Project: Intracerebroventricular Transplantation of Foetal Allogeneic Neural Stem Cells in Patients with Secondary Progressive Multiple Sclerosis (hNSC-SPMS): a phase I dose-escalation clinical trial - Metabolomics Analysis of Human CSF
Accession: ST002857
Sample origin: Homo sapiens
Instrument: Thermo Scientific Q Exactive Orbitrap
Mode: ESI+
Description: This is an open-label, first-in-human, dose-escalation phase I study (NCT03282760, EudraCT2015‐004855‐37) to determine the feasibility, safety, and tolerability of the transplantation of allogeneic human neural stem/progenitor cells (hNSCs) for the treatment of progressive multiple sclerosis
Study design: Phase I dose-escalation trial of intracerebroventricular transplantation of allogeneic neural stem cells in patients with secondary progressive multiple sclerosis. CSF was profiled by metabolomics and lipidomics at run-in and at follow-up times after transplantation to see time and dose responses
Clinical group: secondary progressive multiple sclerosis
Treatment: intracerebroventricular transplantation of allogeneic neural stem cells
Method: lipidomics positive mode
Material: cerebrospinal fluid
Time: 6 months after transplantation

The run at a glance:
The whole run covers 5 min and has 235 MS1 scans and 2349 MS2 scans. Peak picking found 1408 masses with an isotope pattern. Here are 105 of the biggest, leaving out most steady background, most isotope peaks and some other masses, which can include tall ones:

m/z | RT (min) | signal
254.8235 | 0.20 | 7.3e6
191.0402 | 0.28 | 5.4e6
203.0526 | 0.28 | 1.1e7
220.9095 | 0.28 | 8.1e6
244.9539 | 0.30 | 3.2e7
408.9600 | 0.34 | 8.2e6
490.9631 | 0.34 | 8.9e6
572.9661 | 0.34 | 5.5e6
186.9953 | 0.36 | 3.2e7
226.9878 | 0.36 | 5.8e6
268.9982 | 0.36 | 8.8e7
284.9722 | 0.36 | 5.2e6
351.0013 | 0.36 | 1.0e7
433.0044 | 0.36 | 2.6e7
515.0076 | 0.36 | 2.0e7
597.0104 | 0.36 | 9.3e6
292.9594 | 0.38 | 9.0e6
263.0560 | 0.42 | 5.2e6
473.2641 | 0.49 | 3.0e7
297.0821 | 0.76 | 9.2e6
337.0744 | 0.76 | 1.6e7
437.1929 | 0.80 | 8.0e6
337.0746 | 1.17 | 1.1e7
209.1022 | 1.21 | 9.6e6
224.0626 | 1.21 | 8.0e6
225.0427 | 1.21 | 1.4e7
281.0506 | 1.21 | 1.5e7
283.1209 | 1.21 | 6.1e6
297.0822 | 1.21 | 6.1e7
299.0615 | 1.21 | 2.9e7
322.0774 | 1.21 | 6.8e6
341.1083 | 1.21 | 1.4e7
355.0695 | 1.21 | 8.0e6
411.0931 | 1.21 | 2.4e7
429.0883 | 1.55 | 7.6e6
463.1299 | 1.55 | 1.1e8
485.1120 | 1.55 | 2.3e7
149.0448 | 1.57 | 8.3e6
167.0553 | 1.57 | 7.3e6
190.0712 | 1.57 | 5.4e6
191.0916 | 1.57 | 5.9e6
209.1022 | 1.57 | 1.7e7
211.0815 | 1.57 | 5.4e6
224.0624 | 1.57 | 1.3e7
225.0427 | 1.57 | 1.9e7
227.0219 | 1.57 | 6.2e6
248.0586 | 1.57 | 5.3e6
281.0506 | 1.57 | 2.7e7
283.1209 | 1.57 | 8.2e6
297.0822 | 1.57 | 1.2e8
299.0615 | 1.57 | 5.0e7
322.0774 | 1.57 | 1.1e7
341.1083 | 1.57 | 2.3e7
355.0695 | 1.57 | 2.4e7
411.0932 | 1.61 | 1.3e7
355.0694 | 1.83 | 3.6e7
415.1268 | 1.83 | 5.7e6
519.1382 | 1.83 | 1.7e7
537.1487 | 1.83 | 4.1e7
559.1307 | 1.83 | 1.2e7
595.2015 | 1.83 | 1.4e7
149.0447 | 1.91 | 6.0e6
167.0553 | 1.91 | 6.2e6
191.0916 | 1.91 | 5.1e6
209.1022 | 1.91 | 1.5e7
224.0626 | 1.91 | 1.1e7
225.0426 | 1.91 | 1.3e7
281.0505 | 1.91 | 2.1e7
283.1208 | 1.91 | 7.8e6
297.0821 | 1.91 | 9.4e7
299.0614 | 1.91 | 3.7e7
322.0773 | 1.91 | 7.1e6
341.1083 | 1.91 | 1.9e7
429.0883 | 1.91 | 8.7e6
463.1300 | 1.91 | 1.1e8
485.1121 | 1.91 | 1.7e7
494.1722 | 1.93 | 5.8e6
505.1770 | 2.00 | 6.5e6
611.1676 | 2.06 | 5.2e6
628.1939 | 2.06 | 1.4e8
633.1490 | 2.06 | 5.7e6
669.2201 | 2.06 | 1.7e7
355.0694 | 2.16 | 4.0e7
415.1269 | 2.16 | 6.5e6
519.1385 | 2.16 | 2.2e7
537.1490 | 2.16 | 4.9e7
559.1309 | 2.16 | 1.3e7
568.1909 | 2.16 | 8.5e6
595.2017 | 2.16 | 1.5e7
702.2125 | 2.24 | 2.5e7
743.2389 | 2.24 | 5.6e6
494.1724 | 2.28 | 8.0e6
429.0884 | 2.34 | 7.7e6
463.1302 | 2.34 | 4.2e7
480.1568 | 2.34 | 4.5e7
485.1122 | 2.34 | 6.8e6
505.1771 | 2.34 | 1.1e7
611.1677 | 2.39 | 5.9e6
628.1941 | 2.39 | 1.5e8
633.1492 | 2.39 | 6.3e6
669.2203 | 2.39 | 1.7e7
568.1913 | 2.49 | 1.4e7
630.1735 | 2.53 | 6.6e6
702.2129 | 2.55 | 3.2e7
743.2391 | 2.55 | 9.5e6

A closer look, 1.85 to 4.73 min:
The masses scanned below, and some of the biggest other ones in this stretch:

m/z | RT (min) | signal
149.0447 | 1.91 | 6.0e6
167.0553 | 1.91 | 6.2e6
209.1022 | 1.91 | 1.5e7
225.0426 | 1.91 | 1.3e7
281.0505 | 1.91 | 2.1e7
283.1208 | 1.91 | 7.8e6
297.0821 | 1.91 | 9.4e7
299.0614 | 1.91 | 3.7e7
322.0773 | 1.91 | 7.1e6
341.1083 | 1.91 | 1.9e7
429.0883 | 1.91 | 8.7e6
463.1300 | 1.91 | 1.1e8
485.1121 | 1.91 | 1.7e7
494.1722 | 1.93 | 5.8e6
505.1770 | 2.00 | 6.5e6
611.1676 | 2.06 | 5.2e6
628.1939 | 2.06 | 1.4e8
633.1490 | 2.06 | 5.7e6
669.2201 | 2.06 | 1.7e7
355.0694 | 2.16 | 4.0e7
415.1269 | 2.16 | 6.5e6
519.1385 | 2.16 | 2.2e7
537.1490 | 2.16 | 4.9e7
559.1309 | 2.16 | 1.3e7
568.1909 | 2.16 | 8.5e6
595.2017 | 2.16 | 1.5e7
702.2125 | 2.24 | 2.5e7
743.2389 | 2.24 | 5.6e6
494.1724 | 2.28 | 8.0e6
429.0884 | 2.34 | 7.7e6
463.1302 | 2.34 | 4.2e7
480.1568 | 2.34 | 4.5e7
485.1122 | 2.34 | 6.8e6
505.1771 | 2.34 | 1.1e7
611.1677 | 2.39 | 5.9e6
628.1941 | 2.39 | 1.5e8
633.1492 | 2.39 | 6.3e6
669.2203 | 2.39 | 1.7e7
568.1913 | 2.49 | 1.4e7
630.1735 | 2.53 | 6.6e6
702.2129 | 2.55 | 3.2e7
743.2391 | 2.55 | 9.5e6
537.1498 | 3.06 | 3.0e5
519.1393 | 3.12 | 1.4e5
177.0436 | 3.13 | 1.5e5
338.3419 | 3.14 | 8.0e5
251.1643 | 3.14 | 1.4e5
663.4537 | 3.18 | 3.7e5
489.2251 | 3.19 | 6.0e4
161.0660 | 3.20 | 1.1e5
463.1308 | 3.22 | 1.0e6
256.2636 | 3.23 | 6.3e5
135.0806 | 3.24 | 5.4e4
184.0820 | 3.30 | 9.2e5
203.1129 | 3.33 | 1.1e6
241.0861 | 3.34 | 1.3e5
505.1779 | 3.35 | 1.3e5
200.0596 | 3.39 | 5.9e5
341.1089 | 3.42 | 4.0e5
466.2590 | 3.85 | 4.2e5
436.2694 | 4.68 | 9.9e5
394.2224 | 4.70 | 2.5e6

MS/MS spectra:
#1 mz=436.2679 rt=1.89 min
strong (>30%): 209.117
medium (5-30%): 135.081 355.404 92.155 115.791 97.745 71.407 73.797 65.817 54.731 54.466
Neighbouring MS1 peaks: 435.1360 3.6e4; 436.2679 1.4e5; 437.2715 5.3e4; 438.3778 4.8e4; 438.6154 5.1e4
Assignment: Ion formula C24H38NO6+; adduct and structure open. A better scan would help confirm this. Much of the strong signal is not assigned to this ion.

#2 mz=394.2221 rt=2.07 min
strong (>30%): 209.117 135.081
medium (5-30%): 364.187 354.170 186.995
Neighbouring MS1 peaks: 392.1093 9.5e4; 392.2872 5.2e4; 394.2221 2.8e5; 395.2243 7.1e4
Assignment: Likely Bisphenol A bis(2,3-dihydroxypropyl) ether, CC(C)(c1ccc(OCC(O)CO)cc1)c1ccc(OCC(O)CO)cc1 (C21H28O6, [M+NH4]+). Estimated probability 0.89. Class: Benzene and substituted derivatives.
Assigned peaks:
  m/z 135.081 C9H11O+
  m/z 209.117 C12H17O3+ (piece *C(C)(C)c1ccc(OCC(O)CO)cc1)
  m/z 364.187 C20H28O6+•
Ranked candidates for C21H28O6 [M+NH4]+:
  Bisphenol A bis(2,3-dihydroxypropyl) ether, CC(C)(c1ccc(OCC(O)CO)cc1)c1ccc(OCC(O)CO)cc1 0.89
  none of these 0.11

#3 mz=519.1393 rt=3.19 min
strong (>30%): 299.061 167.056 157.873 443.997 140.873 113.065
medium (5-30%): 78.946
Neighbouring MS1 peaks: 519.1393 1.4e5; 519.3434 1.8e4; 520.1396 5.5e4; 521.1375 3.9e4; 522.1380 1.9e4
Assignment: Reads as siloxane background ion. A better scan would help confirm this. Estimated probability 0.93.

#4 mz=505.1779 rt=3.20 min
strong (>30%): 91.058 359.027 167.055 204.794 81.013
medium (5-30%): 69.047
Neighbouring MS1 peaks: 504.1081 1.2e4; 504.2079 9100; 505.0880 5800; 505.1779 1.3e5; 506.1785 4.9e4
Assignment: Reads as siloxane background ion. Estimated probability 0.95.

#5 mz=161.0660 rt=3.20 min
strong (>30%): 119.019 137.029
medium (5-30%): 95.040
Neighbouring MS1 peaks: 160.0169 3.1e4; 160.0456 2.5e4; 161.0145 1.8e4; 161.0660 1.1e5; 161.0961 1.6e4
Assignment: Probably not a sample metabolite as such: magnesium adduct ion, MgC5H13O4+. A better scan would help confirm this. Estimated probability 0.79.

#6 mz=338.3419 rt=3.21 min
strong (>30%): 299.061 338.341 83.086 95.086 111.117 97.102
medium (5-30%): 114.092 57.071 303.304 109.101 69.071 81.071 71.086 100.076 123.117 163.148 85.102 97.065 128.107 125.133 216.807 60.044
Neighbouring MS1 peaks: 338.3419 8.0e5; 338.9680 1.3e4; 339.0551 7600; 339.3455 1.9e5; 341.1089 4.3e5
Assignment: Ion formula C22H44NO+; adduct and structure open. Estimated probability 0.98. Class: Fatty Acyls.
Assigned peaks:
  m/z 57.071 C4H9+
  m/z 60.044 C2H6NO+
  m/z 69.071 C5H9+
  m/z 71.086 C5H11+
  m/z 81.071 C6H9+
  m/z 83.086 C6H11+
  m/z 85.102 C6H13+
  m/z 95.086 C7H11+
  m/z 97.065 C6H9O+
  m/z 97.102 C7H13+
  m/z 100.076 C5H10NO+
  m/z 109.101 C8H13+
  m/z 111.117 C8H15+
  m/z 114.092 C6H12NO+
  m/z 123.117 C9H15+
  m/z 125.133 C9H17+
  m/z 128.107 C7H14NO+
  m/z 163.148 C12H19+
  m/z 303.304 C22H39+ (H2O + NH3 lost)
  m/z 338.341 C22H44NO+ (precursor)

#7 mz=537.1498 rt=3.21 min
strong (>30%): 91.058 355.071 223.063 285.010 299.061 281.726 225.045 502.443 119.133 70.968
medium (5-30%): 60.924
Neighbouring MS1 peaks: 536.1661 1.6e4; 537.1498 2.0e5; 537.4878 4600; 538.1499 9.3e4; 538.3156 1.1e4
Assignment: Reads as siloxane background ion. Estimated probability 0.95.

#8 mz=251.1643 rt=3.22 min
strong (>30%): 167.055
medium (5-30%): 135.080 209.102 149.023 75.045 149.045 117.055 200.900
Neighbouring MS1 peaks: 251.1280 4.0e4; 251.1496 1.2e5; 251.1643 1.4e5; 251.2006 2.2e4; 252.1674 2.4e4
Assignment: Best ion formula, uncertain: C15H23O3+. May be an in-source fragment. Much of the strong signal is not assigned to this ion. The spectrum may be mixed.

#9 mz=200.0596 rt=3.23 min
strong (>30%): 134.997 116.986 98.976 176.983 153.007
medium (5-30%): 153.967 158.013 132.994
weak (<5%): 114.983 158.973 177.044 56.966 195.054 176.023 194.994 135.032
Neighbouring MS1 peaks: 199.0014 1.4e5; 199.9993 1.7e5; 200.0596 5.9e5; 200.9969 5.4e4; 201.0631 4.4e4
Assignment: Probably not a sample metabolite as such: calcium adduct ion, CaC8H13N2Na+. Estimated probability 0.68.

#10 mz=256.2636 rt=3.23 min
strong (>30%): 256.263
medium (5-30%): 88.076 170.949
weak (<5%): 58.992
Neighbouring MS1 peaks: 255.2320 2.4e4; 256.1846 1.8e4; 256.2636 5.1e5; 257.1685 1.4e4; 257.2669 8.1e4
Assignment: Ion formula C16H34NO+; adduct and structure open.

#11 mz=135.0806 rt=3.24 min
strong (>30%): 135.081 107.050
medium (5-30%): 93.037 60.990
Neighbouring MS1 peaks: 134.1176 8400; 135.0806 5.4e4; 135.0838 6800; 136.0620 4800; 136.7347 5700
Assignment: C9H11O+; most likely C9H10O as [M+H]+. No structure assigned. Estimated probability 0.71.
Assigned peaks:
  m/z 107.050 C7H7O+ (C2H4 lost)
  m/z 135.081 C9H11O+ (precursor)
Ranked candidates for C9H10O [M+H]+:
  3-propa-1,2-dienylcyclohex-2-en-1-one, C=C=CC1=CC(=O)CCC1 0.21
  Chavicol, C=CCc1ccc(O)cc1 0.09
  anol, CC=Cc1ccc(O)cc1 0.05
  none of these 0.65

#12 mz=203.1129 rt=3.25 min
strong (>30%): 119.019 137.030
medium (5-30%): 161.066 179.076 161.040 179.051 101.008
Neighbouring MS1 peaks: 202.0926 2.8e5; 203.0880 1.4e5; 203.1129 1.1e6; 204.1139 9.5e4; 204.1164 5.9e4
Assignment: Probably not a sample metabolite as such: magnesium adduct ion, MgC8H19O4+. Estimated probability 0.80.

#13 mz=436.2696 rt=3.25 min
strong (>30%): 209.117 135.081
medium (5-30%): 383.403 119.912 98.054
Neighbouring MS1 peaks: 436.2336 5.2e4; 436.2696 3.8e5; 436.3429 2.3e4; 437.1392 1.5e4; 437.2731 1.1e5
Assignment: Best ion formula, uncertain: C24H38NO6+. Estimated probability 0.52.
Assigned peaks:
  m/z 135.081 C9H11O+
  m/z 209.117 C12H17O3+

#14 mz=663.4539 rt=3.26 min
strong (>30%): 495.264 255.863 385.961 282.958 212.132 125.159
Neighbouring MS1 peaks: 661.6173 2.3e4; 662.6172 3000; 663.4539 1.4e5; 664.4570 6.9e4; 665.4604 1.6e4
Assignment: Ion formula C42H64O4P+; adduct and structure open. A better scan would help confirm this. Much of the strong signal is not assigned to this ion.

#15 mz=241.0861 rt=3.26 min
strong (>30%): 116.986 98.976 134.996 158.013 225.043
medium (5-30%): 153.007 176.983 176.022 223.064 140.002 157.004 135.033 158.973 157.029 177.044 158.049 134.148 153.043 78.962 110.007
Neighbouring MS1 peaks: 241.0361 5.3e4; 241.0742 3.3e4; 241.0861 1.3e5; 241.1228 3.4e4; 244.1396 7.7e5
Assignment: Probably not a sample metabolite as such: calcium adduct ion, CaC9H17N2O3+. Estimated probability 0.76. The spectrum may be mixed.

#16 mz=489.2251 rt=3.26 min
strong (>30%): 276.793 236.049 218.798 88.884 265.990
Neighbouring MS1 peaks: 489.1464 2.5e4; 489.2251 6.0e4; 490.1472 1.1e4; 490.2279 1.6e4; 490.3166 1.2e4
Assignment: Ion formula C28H34NaO6+; adduct and structure open. Another ion of the same compound would help confirm this. Much of the strong signal is not assigned to this ion.

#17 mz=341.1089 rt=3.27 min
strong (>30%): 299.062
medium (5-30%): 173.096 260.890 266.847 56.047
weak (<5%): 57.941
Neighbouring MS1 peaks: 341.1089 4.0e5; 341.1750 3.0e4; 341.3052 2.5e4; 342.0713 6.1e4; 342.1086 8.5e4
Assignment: Reads as siloxane background ion. A better scan would help confirm this. Estimated probability 0.93.

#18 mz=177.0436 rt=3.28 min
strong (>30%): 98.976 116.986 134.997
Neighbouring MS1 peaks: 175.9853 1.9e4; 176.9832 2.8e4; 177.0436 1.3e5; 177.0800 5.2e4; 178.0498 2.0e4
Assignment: Probably not a sample metabolite as such: calcium adduct ion, CaC5H13O4+. Estimated probability 0.96.

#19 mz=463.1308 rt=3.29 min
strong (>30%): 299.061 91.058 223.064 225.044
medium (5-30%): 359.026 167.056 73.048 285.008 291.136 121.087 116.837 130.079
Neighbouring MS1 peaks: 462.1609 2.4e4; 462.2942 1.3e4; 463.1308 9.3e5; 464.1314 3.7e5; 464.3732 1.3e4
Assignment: Reads as siloxane background ion. Estimated probability 0.90.

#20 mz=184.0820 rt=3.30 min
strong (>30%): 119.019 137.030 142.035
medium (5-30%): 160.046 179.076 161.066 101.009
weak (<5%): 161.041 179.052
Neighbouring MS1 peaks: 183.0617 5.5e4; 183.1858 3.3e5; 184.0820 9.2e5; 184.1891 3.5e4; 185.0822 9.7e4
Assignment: Probably not a sample metabolite as such: magnesium adduct ion, MgC7H14NO3+. Estimated probability 0.67.

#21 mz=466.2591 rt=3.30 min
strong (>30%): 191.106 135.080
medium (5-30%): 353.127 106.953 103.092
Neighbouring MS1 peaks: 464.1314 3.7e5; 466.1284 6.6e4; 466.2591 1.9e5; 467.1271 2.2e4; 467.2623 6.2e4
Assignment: C28H36NO5+; most likely C28H32O5 as [M+NH4]+. No structure assigned. Estimated probability 0.87. Class: Benzene and substituted derivatives. A better scan would help confirm this.
Assigned peaks:
  m/z 135.080 C9H11O+
  m/z 191.106 C12H15O2+
  m/z 353.127 C20H19NO5+•
Ranked candidates for C28H32O5 [M+NH4]+:
  CC(C)(c1ccc(OCC(O)COCc2ccccc2)cc1)c1ccc(OCC2CO2)cc1 (in silico) 0.16
  none of these 0.84

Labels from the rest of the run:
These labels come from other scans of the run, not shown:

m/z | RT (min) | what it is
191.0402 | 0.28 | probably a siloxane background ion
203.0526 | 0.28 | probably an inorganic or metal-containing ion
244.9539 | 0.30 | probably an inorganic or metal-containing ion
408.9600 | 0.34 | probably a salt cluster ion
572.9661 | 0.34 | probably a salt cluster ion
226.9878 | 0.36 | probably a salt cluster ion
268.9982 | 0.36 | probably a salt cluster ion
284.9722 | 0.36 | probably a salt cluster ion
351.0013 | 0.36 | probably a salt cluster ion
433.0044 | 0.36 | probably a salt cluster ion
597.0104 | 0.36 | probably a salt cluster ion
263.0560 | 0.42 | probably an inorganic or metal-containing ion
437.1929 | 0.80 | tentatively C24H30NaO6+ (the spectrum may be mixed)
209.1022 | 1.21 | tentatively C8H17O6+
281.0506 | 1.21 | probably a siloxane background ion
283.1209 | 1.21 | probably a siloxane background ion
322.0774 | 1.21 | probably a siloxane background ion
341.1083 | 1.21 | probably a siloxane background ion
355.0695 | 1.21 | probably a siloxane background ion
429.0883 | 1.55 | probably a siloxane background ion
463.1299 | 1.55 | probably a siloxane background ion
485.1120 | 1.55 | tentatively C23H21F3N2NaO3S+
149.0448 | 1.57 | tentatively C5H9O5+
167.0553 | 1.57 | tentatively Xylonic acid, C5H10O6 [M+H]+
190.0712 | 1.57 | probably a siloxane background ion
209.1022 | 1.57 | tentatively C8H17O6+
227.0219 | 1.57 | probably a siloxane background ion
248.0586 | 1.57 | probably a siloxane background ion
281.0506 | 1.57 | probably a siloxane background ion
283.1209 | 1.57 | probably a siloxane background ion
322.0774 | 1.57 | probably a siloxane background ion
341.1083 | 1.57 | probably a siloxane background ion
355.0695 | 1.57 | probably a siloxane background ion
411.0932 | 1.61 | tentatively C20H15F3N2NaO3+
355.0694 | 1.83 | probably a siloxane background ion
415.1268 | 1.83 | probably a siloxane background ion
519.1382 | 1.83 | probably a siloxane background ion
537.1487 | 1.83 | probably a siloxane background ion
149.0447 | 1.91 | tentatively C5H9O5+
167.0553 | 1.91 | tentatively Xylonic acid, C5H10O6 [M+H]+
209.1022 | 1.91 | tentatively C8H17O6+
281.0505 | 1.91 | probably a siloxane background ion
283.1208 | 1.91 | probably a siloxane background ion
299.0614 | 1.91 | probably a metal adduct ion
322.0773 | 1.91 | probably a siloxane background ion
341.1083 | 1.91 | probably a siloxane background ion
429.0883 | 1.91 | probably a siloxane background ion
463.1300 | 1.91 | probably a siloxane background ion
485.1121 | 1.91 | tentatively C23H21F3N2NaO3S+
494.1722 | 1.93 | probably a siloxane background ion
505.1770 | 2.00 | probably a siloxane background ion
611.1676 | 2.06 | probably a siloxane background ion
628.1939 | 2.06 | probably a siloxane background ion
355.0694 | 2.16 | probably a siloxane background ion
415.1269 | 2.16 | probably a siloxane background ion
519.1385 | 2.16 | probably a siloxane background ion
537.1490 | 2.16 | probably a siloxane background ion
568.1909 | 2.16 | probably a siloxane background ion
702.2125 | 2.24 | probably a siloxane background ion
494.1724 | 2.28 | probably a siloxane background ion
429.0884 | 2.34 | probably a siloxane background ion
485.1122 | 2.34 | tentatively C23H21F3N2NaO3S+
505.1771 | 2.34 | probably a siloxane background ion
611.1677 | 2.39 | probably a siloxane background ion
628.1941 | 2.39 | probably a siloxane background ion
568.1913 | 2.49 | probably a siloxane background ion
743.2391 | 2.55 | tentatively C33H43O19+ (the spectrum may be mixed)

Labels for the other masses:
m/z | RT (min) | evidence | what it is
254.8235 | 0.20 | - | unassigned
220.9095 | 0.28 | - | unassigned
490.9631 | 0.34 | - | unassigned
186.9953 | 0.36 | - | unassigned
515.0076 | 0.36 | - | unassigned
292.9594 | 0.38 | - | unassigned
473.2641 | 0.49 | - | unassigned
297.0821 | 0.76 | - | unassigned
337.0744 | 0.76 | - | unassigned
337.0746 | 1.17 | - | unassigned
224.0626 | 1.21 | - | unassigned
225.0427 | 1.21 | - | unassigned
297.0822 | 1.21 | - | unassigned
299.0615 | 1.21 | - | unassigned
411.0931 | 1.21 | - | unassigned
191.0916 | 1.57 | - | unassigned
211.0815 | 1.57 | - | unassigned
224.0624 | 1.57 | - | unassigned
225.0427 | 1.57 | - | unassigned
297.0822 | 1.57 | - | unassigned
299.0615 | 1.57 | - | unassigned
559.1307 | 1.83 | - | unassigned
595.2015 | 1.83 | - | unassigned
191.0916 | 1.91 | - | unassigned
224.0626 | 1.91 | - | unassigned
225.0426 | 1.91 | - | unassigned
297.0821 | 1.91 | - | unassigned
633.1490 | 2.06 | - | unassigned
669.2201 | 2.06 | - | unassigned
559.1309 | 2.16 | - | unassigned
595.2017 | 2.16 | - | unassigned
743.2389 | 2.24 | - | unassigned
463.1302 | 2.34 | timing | probably [M+H]+ of the molecule that gives 485.1122 (tentatively C23H21F3N2O3S)
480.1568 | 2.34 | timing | probably [M+NH4]+ of the molecule that gives 485.1122 (tentatively C23H21F3N2O3S)
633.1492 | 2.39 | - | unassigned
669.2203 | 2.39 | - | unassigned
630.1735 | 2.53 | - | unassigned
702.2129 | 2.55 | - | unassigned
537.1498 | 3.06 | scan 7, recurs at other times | probably a siloxane background ion (perhaps background, or a peak's tail)
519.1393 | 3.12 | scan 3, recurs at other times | probably a siloxane background ion (perhaps background, or a peak's tail)
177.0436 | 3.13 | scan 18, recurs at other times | probably a calcium adduct ion (perhaps background, or a peak's tail)
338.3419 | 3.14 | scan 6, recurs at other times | C22H44NO+ (perhaps background, or a peak's tail)
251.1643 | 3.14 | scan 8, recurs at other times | tentatively C15H23O3+ (the spectrum may be mixed) (perhaps background, or a peak's tail)
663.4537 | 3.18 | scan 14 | probably C42H64O4P+ (the spectrum may be mixed)
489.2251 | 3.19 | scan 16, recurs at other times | probably C28H34NaO6+ (the spectrum may be mixed) (perhaps background, or a peak's tail)
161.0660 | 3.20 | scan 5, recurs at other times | probably a magnesium adduct ion (perhaps background, or a peak's tail)
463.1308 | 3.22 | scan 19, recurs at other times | probably a siloxane background ion (perhaps background, or a peak's tail)
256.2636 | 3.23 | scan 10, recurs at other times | probably C16H34NO+ (perhaps background, or a peak's tail)
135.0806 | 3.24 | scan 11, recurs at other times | probably C9H10O [M+H]+ (perhaps background, or a peak's tail)
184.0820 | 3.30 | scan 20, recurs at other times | probably a magnesium adduct ion (perhaps background, or a peak's tail)
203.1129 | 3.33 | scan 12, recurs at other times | probably a magnesium adduct ion (perhaps background, or a peak's tail)
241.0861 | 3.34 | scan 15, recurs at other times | probably a calcium adduct ion (perhaps background, or a peak's tail)
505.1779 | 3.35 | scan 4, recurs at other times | probably a siloxane background ion (perhaps background, or a peak's tail)
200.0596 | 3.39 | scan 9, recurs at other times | probably a calcium adduct ion (perhaps background, or a peak's tail)
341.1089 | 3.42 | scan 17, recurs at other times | probably a siloxane background ion (perhaps background, or a peak's tail)
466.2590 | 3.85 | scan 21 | probably C28H32O5 [M+NH4]+
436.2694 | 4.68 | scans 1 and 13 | probably C24H38NO6+ (the spectrum may be mixed)
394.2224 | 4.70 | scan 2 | likely Bisphenol A bis(2,3-dihydroxypropyl) ether, C21H28O6 [M+NH4]+, usually a lab contaminant

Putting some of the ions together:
- At 2.34 min, 3 masses probably come from one molecule, C23H21F3N2O3S: 485.1122 [M+Na]+, 463.1302 [M+H]+ and 480.1568 [M+NH4]+.